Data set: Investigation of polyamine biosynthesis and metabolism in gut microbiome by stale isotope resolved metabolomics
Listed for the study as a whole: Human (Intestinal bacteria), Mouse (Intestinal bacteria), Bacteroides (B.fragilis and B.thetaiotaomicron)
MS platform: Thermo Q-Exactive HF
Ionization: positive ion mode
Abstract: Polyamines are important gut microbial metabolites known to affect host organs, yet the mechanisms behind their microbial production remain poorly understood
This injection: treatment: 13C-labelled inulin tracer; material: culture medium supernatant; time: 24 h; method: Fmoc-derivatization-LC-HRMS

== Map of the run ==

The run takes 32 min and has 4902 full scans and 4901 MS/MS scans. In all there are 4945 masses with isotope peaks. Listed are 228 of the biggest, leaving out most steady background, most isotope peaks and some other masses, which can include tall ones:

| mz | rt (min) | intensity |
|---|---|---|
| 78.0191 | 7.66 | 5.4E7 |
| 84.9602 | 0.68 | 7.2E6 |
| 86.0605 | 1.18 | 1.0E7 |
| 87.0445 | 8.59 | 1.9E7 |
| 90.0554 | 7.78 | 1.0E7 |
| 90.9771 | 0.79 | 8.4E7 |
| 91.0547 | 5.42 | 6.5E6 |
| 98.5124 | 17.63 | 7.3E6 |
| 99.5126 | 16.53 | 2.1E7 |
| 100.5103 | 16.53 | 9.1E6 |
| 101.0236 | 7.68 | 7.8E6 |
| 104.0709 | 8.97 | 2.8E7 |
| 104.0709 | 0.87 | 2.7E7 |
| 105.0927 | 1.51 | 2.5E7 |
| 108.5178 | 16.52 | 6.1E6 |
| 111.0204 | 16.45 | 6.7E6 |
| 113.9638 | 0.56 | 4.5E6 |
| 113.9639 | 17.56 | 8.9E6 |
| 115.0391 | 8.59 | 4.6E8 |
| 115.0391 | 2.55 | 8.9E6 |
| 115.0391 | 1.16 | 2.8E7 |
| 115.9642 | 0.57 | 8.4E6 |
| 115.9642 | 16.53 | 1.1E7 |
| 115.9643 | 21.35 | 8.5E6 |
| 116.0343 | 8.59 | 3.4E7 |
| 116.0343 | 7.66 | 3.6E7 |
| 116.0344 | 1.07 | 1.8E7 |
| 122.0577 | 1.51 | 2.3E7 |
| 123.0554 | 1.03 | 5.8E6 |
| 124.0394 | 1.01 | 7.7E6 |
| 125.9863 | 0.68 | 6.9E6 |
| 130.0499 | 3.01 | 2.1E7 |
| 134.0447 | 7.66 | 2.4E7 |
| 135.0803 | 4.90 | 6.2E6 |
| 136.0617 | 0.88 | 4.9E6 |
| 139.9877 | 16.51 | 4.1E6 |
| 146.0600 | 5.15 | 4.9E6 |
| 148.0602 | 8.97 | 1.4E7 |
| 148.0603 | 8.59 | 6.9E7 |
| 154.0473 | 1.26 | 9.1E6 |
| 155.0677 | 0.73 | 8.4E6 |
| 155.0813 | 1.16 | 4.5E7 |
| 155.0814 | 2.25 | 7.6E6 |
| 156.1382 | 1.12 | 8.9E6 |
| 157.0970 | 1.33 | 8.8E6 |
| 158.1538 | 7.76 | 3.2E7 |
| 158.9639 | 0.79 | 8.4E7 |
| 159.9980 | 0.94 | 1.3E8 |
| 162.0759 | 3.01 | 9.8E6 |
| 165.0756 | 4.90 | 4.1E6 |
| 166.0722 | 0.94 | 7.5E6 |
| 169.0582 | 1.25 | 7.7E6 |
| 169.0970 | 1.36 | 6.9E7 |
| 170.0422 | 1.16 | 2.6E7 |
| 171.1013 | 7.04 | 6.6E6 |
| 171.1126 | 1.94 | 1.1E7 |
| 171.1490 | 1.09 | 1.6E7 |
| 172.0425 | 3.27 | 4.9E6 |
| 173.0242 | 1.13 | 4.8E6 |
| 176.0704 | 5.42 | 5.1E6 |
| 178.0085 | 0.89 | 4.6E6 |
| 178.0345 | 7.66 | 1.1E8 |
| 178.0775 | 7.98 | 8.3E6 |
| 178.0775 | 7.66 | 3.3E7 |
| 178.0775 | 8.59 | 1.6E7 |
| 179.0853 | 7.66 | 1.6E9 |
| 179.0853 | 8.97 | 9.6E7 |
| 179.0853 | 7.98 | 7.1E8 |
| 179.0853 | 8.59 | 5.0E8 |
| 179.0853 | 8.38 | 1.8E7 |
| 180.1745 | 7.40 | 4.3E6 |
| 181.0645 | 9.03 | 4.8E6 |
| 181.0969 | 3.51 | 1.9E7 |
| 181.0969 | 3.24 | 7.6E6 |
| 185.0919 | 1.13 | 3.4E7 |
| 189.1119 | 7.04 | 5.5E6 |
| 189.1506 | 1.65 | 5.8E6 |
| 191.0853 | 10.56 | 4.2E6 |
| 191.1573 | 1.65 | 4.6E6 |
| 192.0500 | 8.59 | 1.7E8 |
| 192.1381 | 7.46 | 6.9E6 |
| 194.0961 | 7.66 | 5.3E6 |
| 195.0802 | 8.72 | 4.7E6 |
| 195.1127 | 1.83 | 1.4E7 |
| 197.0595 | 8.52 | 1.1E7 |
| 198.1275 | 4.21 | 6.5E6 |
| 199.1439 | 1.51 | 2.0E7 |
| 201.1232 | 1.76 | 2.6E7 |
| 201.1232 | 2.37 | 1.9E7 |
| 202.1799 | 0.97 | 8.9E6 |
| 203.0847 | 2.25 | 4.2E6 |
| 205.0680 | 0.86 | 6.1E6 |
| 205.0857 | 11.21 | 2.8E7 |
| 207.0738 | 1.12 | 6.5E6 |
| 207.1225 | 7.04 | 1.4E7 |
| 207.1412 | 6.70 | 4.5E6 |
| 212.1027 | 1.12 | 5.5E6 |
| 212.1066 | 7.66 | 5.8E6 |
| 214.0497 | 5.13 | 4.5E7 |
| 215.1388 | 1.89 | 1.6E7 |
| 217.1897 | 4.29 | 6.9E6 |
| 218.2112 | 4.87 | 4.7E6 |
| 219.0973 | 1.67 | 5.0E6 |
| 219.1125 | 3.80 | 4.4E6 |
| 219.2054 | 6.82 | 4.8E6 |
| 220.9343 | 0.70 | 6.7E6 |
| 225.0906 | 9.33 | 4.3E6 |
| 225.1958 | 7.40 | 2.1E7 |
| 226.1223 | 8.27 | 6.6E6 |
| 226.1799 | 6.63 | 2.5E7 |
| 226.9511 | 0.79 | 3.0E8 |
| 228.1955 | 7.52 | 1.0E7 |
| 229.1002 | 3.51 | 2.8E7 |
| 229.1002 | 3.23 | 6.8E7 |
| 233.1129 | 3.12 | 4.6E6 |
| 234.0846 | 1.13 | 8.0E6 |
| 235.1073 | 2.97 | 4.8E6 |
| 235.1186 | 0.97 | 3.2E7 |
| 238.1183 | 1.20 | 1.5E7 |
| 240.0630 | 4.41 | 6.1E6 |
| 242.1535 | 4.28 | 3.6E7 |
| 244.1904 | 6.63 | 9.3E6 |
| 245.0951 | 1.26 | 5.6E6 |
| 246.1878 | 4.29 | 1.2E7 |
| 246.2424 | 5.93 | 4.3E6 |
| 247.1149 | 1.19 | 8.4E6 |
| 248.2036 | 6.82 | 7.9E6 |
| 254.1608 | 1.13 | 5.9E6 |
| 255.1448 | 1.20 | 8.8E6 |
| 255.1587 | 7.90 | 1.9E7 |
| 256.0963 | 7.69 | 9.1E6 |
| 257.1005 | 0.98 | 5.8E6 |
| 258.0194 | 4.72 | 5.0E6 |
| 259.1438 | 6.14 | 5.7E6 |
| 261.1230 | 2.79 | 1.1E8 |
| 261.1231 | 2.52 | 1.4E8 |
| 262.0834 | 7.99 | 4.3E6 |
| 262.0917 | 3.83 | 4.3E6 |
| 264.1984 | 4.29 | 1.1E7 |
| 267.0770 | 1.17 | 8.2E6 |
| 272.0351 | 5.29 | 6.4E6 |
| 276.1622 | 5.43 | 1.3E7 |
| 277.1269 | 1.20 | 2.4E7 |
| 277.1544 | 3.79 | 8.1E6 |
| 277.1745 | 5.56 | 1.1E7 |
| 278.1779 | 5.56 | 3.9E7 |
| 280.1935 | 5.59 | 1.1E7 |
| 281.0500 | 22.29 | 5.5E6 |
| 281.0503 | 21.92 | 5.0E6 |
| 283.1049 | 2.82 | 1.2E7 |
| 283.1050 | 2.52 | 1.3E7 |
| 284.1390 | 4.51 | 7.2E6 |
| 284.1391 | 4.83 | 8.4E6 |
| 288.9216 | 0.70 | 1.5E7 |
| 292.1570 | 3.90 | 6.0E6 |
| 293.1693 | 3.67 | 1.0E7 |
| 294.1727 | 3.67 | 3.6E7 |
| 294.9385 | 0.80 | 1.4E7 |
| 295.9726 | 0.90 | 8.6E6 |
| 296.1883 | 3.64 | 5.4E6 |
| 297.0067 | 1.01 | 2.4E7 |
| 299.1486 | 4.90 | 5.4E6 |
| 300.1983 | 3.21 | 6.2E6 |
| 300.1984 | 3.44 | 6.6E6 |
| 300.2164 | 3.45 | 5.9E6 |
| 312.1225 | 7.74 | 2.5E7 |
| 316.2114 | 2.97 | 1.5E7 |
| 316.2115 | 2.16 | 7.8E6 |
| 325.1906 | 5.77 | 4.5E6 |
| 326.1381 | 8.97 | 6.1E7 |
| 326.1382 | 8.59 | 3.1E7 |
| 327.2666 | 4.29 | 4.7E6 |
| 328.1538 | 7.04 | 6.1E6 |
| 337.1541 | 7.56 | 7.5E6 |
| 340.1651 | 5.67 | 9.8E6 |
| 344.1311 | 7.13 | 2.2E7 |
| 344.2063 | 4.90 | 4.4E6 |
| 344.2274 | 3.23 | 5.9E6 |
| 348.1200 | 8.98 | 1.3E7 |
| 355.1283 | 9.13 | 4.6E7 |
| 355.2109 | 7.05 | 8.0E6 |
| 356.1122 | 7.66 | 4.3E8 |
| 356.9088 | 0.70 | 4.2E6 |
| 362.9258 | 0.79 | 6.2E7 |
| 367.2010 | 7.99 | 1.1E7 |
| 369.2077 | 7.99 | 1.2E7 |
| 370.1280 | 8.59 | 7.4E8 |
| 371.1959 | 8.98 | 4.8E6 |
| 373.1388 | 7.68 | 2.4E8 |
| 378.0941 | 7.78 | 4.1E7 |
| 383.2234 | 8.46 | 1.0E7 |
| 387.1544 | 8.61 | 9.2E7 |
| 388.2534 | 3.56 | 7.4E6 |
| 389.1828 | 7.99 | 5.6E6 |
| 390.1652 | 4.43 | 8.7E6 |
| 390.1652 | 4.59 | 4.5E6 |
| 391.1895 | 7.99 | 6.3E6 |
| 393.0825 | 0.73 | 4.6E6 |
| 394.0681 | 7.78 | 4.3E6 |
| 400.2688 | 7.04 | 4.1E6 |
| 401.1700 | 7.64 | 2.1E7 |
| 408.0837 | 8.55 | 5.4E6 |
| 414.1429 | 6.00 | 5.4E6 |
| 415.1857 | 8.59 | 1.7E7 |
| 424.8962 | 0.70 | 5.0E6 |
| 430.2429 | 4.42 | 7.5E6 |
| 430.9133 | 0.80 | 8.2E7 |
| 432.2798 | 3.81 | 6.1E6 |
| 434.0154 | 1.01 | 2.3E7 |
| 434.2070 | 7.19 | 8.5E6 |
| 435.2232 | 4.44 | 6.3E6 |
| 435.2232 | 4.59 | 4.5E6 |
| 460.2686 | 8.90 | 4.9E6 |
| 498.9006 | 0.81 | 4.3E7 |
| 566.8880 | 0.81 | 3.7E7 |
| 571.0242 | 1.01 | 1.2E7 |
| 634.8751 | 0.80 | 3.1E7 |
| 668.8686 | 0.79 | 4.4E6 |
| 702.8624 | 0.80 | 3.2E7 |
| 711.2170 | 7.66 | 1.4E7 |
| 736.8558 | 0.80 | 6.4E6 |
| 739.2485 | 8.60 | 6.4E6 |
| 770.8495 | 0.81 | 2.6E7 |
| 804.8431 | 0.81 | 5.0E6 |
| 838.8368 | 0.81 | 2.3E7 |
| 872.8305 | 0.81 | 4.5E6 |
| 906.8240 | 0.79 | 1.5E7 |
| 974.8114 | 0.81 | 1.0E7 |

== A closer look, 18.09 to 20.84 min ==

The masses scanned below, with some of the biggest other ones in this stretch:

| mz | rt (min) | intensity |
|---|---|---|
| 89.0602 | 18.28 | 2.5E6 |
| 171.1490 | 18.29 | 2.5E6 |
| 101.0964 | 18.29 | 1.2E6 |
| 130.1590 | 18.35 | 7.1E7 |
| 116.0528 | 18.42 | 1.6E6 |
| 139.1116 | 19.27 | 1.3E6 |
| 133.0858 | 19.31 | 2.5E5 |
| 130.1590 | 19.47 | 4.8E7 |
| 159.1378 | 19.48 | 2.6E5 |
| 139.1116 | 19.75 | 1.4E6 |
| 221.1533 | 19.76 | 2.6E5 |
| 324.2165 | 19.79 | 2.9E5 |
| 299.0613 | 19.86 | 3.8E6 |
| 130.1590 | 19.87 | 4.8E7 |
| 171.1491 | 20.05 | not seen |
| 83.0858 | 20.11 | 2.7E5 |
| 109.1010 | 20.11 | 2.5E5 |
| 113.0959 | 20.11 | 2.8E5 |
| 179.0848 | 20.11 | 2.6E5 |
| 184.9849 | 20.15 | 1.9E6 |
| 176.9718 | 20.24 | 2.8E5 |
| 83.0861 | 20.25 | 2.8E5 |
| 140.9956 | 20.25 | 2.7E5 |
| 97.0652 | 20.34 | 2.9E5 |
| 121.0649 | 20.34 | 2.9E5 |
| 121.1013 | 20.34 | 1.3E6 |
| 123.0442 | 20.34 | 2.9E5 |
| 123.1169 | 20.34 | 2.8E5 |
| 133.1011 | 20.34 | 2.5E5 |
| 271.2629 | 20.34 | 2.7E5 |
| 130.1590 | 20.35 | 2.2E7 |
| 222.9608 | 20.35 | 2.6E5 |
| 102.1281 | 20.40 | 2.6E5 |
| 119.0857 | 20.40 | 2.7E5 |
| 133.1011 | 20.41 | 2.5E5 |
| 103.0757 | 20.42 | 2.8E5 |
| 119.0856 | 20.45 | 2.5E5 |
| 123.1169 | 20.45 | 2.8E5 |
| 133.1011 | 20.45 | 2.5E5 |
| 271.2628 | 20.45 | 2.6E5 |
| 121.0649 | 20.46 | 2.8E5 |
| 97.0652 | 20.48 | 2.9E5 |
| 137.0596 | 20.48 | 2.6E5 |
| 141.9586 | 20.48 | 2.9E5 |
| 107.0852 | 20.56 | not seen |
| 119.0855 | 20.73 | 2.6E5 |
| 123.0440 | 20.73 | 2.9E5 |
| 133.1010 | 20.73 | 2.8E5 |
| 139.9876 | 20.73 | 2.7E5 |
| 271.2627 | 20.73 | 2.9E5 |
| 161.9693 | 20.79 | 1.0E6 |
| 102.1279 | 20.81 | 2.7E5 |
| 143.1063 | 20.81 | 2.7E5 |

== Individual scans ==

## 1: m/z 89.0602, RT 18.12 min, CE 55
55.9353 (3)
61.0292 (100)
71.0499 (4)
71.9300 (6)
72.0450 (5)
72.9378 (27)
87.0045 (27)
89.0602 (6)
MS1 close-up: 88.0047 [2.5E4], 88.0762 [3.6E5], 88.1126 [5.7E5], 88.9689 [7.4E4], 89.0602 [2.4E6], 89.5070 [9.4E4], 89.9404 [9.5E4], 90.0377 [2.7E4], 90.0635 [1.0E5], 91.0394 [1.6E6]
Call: Fragments: 71.0499 C4H7O+, 61.0292 C2H5O2+. Likely formula C4H8O2 ([M+H]+, ion C4H9O2+).
Candidates for C4H8O2 [M+H]+, with the chance of each:
  Ethyl acetate, CCOC(C)=O, p=29%
  2-methyloxetan-2-ol, CC1(O)CCO1, p=5%
  2-methoxy-3-methyloxirane, COC1OC1C, p=4%
  none of these, p=62%

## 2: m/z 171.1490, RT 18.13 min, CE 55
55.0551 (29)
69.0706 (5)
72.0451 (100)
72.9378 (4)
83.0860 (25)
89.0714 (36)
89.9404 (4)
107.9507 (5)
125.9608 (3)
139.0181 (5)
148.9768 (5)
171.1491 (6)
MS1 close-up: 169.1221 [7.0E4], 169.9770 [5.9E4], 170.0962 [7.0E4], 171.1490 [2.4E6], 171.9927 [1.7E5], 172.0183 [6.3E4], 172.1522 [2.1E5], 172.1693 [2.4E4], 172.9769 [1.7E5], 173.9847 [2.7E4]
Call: Fragment formulas: 89.0714 C3H9N2O+, 72.0451 C3H6NO+. Likely formula C9H18N2O ([M+H]+, ion C9H19N2O+).
Candidates for C9H18N2O [M+H]+, with the chance of each:
  3-Cyclohexyl-1,1-dimethylurea, CN(C)C(=O)NC1CCCCC1, p=27%
  none of these, p=73%

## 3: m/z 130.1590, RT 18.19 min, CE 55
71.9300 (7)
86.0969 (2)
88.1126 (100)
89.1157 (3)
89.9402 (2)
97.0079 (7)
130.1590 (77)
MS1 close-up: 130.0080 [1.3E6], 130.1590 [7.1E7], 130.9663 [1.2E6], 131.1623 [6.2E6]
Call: Composition C8H20N+; not identified further. Likely class: Organonitrogen compounds. This scan alone may not settle the call.

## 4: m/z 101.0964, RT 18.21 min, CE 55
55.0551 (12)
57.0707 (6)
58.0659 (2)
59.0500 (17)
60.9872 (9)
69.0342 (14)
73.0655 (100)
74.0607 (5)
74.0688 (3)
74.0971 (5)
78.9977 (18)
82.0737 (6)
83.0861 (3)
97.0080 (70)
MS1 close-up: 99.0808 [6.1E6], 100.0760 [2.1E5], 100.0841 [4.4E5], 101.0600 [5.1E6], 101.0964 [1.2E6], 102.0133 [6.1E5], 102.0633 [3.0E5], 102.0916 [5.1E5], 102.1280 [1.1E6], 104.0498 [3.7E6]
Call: Peaks explained: 73.0655 C4H9O+, 59.0500 C3H7O+, 57.0707 C4H9+, 55.0551 C4H7+. Best ion formula, uncertain: C6H13O+. The spectrum may be mixed.
Candidates for C6H12O [M+H]+, with the chance of each:
  2-Methylpentanal, CCCC(C)C=O, p=30%
  2-Hexanone, CCCCC(C)=O, p=10%
  2-ethyl-2-methylcyclopropan-1-ol, CCC1(C)CC1O, p=5%
  1-ethoxy-2-methylcyclopropane, CCOC1CC1C, p=3%
  none of these, p=52%

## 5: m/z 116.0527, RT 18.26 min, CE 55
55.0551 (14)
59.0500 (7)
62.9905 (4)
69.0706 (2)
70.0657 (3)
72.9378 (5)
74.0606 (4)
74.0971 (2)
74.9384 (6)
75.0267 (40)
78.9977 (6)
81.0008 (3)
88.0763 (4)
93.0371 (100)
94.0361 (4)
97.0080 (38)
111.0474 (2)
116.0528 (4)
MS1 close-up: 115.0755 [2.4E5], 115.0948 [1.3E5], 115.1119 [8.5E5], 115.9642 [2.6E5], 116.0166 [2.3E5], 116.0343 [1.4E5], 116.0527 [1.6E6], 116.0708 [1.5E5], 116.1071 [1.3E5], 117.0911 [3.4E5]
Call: Fragment formulas: 75.0267 C3H7S+, 55.0551 C4H7+. Best ion formula, uncertain: C5H10NS+. Some main peaks are unassigned, so the spectrum may be mixed.

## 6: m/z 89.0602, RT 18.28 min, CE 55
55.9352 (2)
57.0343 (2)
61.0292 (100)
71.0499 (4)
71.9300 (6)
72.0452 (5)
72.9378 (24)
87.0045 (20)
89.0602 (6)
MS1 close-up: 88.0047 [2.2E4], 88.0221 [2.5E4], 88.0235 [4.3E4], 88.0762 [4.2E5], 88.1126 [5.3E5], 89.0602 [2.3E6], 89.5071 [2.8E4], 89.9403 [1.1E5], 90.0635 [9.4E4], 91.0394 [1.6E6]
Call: Likely formula C4H8O2 ([M+H]+, ion C4H9O2+).
Candidates for C4H8O2 [M+H]+, with the chance of each:
  Ethyl acetate, CCOC(C)=O, p=29%
  2-methyloxetan-2-ol, CC1(O)CCO1, p=5%
  2-methoxy-3-methyloxirane, COC1OC1C, p=4%
  none of these, p=62%

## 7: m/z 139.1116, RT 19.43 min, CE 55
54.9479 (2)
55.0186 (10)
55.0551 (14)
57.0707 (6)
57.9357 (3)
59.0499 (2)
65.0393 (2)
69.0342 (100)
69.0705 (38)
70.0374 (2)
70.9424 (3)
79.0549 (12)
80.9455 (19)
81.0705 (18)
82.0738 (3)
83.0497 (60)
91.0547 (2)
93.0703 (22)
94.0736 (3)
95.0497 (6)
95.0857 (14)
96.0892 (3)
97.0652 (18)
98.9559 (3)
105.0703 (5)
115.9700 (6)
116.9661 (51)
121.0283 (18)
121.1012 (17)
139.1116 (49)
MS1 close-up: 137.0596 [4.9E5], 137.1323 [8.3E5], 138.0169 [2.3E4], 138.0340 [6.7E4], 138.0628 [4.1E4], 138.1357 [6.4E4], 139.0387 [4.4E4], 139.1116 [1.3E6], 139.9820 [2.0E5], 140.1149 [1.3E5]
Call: Peaks explained: 83.0497 C5H7O+, 69.0705 C5H9+, 69.0342 C4H5O+. Likely formula C9H14O ([M+H]+, ion C9H15O+).

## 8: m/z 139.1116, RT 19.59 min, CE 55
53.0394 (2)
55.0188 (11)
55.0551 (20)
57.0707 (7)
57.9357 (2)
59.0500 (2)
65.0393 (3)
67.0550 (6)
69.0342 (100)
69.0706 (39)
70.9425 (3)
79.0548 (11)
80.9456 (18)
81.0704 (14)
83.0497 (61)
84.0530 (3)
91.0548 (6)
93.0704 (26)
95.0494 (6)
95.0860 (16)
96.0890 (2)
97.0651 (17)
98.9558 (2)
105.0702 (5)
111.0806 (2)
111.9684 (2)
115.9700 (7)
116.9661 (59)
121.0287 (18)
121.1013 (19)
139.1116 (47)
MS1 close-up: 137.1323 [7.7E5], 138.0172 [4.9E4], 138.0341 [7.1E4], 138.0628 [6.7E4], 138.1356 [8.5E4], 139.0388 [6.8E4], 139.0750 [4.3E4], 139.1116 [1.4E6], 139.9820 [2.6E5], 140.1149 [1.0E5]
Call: Fragment formulas: 83.0497 C5H7O+, 69.0706 C5H9+, 69.0342 C4H5O+. Likely formula C9H14O ([M+H]+, ion C9H15O+).

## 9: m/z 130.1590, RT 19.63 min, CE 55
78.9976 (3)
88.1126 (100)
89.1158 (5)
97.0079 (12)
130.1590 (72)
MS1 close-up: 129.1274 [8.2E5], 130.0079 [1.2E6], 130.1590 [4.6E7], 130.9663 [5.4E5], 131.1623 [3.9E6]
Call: Composition C8H20N+; not identified further.

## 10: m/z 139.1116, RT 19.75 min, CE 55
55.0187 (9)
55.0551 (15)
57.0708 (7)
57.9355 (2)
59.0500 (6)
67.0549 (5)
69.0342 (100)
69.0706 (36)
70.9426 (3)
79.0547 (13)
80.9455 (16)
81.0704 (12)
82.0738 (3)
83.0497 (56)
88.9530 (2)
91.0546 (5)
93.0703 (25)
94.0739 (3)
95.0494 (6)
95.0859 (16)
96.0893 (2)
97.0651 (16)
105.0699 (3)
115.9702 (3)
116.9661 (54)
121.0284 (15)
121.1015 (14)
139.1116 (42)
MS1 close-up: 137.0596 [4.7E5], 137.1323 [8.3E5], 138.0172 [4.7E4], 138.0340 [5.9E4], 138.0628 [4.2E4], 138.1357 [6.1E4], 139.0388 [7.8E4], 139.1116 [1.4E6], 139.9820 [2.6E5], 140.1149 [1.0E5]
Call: Peaks explained: 97.0651 C6H9O+, 95.0859 C7H11+, 93.0703 C7H9+, 83.0497 C5H7O+, 69.0706 C5H9+, 69.0342 C4H5O+. Likely formula C9H14O ([M+H]+, ion C9H15O+).

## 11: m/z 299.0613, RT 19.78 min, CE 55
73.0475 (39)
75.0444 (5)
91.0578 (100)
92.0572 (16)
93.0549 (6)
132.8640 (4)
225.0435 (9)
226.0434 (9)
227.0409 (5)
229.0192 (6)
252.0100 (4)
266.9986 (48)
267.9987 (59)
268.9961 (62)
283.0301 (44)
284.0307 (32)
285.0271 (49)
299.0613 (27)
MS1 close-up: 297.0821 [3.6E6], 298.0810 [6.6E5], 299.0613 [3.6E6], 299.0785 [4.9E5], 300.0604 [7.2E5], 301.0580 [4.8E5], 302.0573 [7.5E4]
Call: Fragments with one fitting formula: 93.0549 C3H9O3+, 75.0444 C3H7O2+.

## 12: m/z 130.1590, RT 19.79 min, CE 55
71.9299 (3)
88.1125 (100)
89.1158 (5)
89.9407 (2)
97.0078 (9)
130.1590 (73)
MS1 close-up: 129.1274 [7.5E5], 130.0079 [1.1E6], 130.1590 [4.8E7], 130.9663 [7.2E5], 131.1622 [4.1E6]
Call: Composition C8H20N+; not identified further.

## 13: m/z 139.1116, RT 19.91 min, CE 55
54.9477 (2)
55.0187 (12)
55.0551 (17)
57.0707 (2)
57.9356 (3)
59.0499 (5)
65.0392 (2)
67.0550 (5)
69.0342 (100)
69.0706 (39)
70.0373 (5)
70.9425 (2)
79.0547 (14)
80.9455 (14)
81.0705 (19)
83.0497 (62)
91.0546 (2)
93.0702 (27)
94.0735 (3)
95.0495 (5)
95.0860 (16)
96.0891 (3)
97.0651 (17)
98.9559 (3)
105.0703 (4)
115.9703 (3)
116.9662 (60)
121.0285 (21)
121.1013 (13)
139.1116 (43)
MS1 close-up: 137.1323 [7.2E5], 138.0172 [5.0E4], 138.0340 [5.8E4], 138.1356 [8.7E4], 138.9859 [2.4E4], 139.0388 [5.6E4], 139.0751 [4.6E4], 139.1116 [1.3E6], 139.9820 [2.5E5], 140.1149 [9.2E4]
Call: Peaks explained: 83.0497 C5H7O+, 69.0342 C4H5O+. Likely formula C9H14O ([M+H]+, ion C9H15O+).

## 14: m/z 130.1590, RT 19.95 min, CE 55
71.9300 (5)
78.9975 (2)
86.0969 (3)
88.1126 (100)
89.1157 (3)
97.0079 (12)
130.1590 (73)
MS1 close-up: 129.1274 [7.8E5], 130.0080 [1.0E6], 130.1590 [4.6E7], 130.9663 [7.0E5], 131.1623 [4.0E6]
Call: Composition C8H20N+; not identified further.

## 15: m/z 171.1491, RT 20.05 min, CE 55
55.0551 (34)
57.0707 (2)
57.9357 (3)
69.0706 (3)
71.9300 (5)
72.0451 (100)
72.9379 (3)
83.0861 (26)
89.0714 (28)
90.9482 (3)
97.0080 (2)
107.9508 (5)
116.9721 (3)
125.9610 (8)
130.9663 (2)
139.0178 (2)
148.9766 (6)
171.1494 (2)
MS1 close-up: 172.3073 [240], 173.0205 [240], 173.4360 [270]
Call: Assigned product ions: 89.0714 C3H9N2O+, 72.0451 C3H6NO+, 55.0551 C4H7+. Likely formula C9H18N2O ([M+H]+, ion C9H19N2O+).
Candidates for C9H18N2O [M+H]+, with the chance of each:
  3-Cyclohexyl-1,1-dimethylurea, CN(C)C(=O)NC1CCCCC1, p=26%
  none of these, p=74%

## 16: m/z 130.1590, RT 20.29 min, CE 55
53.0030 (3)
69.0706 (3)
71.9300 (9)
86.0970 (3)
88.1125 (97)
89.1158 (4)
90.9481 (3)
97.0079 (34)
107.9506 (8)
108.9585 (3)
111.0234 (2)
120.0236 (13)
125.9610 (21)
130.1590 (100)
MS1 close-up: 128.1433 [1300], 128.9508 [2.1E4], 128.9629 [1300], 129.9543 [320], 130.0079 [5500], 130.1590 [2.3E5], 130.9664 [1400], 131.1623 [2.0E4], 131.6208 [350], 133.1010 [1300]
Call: Composition C8H20N+; not identified further. Likely class: Organonitrogen compounds.

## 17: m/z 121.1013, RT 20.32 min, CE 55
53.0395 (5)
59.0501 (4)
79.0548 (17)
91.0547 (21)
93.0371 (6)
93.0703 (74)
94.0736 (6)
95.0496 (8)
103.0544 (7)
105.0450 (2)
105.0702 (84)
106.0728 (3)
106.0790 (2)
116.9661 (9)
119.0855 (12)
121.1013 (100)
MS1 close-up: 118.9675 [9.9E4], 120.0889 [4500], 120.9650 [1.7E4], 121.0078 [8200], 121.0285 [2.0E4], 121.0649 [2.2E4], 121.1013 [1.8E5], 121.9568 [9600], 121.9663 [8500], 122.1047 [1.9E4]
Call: Peaks explained: 105.0702 C8H9+, 93.0703 C7H9+, 91.0547 C7H7+, 79.0548 C6H7+. Composition C9H13+; not identified further.

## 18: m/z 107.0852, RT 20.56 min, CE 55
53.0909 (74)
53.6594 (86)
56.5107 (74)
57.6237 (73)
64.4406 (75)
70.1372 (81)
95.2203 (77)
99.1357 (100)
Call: Best ion formula, uncertain: C8H11+. This scan alone may not settle the call. Some main peaks are unassigned, so the spectrum may be mixed.

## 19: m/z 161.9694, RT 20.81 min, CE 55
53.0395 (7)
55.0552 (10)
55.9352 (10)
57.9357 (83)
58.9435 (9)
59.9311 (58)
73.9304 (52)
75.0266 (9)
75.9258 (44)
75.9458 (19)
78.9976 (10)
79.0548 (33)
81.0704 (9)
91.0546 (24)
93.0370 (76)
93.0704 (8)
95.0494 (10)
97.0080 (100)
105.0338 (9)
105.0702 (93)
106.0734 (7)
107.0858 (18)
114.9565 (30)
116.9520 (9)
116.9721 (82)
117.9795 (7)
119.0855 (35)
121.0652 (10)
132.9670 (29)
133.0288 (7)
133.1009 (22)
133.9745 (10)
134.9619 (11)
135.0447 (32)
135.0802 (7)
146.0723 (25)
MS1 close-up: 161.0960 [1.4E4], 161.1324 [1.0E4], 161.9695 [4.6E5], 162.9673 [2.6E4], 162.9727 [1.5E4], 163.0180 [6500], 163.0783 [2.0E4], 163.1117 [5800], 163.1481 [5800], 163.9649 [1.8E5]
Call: Not annotated.

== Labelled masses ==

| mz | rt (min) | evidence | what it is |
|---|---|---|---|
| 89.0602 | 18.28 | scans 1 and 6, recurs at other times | probably C4H8O2 [M+H]+ (perhaps background, or a peak's tail) |
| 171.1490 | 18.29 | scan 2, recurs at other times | probably C9H18N2O [M+H]+ (perhaps background, or a peak's tail) |
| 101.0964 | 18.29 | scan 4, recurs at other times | tentatively C6H13O+ (the spectrum may be mixed) (perhaps background, or a peak's tail) |
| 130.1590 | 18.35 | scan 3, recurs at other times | probably C8H20N+ (perhaps background, or a peak's tail) |
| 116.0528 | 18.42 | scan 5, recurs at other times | tentatively C5H10NS+ (the spectrum may be mixed) (perhaps background, or a peak's tail) |
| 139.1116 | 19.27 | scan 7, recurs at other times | probably C9H14O [M+H]+ (perhaps background, or a peak's tail) |
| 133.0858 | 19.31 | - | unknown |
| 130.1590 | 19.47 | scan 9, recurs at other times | C8H20N+ (perhaps background, or a peak's tail) |
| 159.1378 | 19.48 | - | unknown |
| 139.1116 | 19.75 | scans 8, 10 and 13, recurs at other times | probably C9H14O [M+H]+ (perhaps background, or a peak's tail) |
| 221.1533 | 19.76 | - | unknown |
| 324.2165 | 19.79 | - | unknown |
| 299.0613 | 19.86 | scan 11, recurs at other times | unknown (perhaps background, or a peak's tail) |
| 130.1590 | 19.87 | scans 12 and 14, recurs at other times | C8H20N+ (perhaps background, or a peak's tail) |
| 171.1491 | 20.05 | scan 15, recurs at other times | probably C9H18N2O [M+H]+ (not in the survey scan, so doubtful) (perhaps background, or a peak's tail) |
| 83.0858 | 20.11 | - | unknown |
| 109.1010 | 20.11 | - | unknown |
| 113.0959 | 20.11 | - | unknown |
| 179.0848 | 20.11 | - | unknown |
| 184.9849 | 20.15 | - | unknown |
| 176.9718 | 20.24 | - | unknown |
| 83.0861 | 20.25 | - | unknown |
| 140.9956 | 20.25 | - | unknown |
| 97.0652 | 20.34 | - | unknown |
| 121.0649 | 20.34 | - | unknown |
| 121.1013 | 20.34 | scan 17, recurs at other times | C9H13+ (perhaps background, or a peak's tail) |
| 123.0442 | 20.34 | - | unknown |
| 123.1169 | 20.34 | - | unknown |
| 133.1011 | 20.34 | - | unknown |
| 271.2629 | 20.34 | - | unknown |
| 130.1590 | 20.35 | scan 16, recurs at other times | C8H20N+ (perhaps background, or a peak's tail) |
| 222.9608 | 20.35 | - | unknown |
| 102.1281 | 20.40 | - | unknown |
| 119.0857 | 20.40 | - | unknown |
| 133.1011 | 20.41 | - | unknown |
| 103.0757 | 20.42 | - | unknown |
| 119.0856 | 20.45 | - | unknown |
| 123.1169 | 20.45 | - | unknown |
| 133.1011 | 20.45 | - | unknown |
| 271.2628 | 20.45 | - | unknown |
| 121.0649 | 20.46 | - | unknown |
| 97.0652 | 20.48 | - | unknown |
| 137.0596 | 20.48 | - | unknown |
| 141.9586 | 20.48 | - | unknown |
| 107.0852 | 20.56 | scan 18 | tentatively C8H11+ (the spectrum may be mixed) (not in the survey scan, so doubtful) |
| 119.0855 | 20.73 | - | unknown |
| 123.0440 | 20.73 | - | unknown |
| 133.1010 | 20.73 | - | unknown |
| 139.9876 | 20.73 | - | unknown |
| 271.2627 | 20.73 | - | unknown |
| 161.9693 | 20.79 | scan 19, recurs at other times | unknown (perhaps background, or a peak's tail) |
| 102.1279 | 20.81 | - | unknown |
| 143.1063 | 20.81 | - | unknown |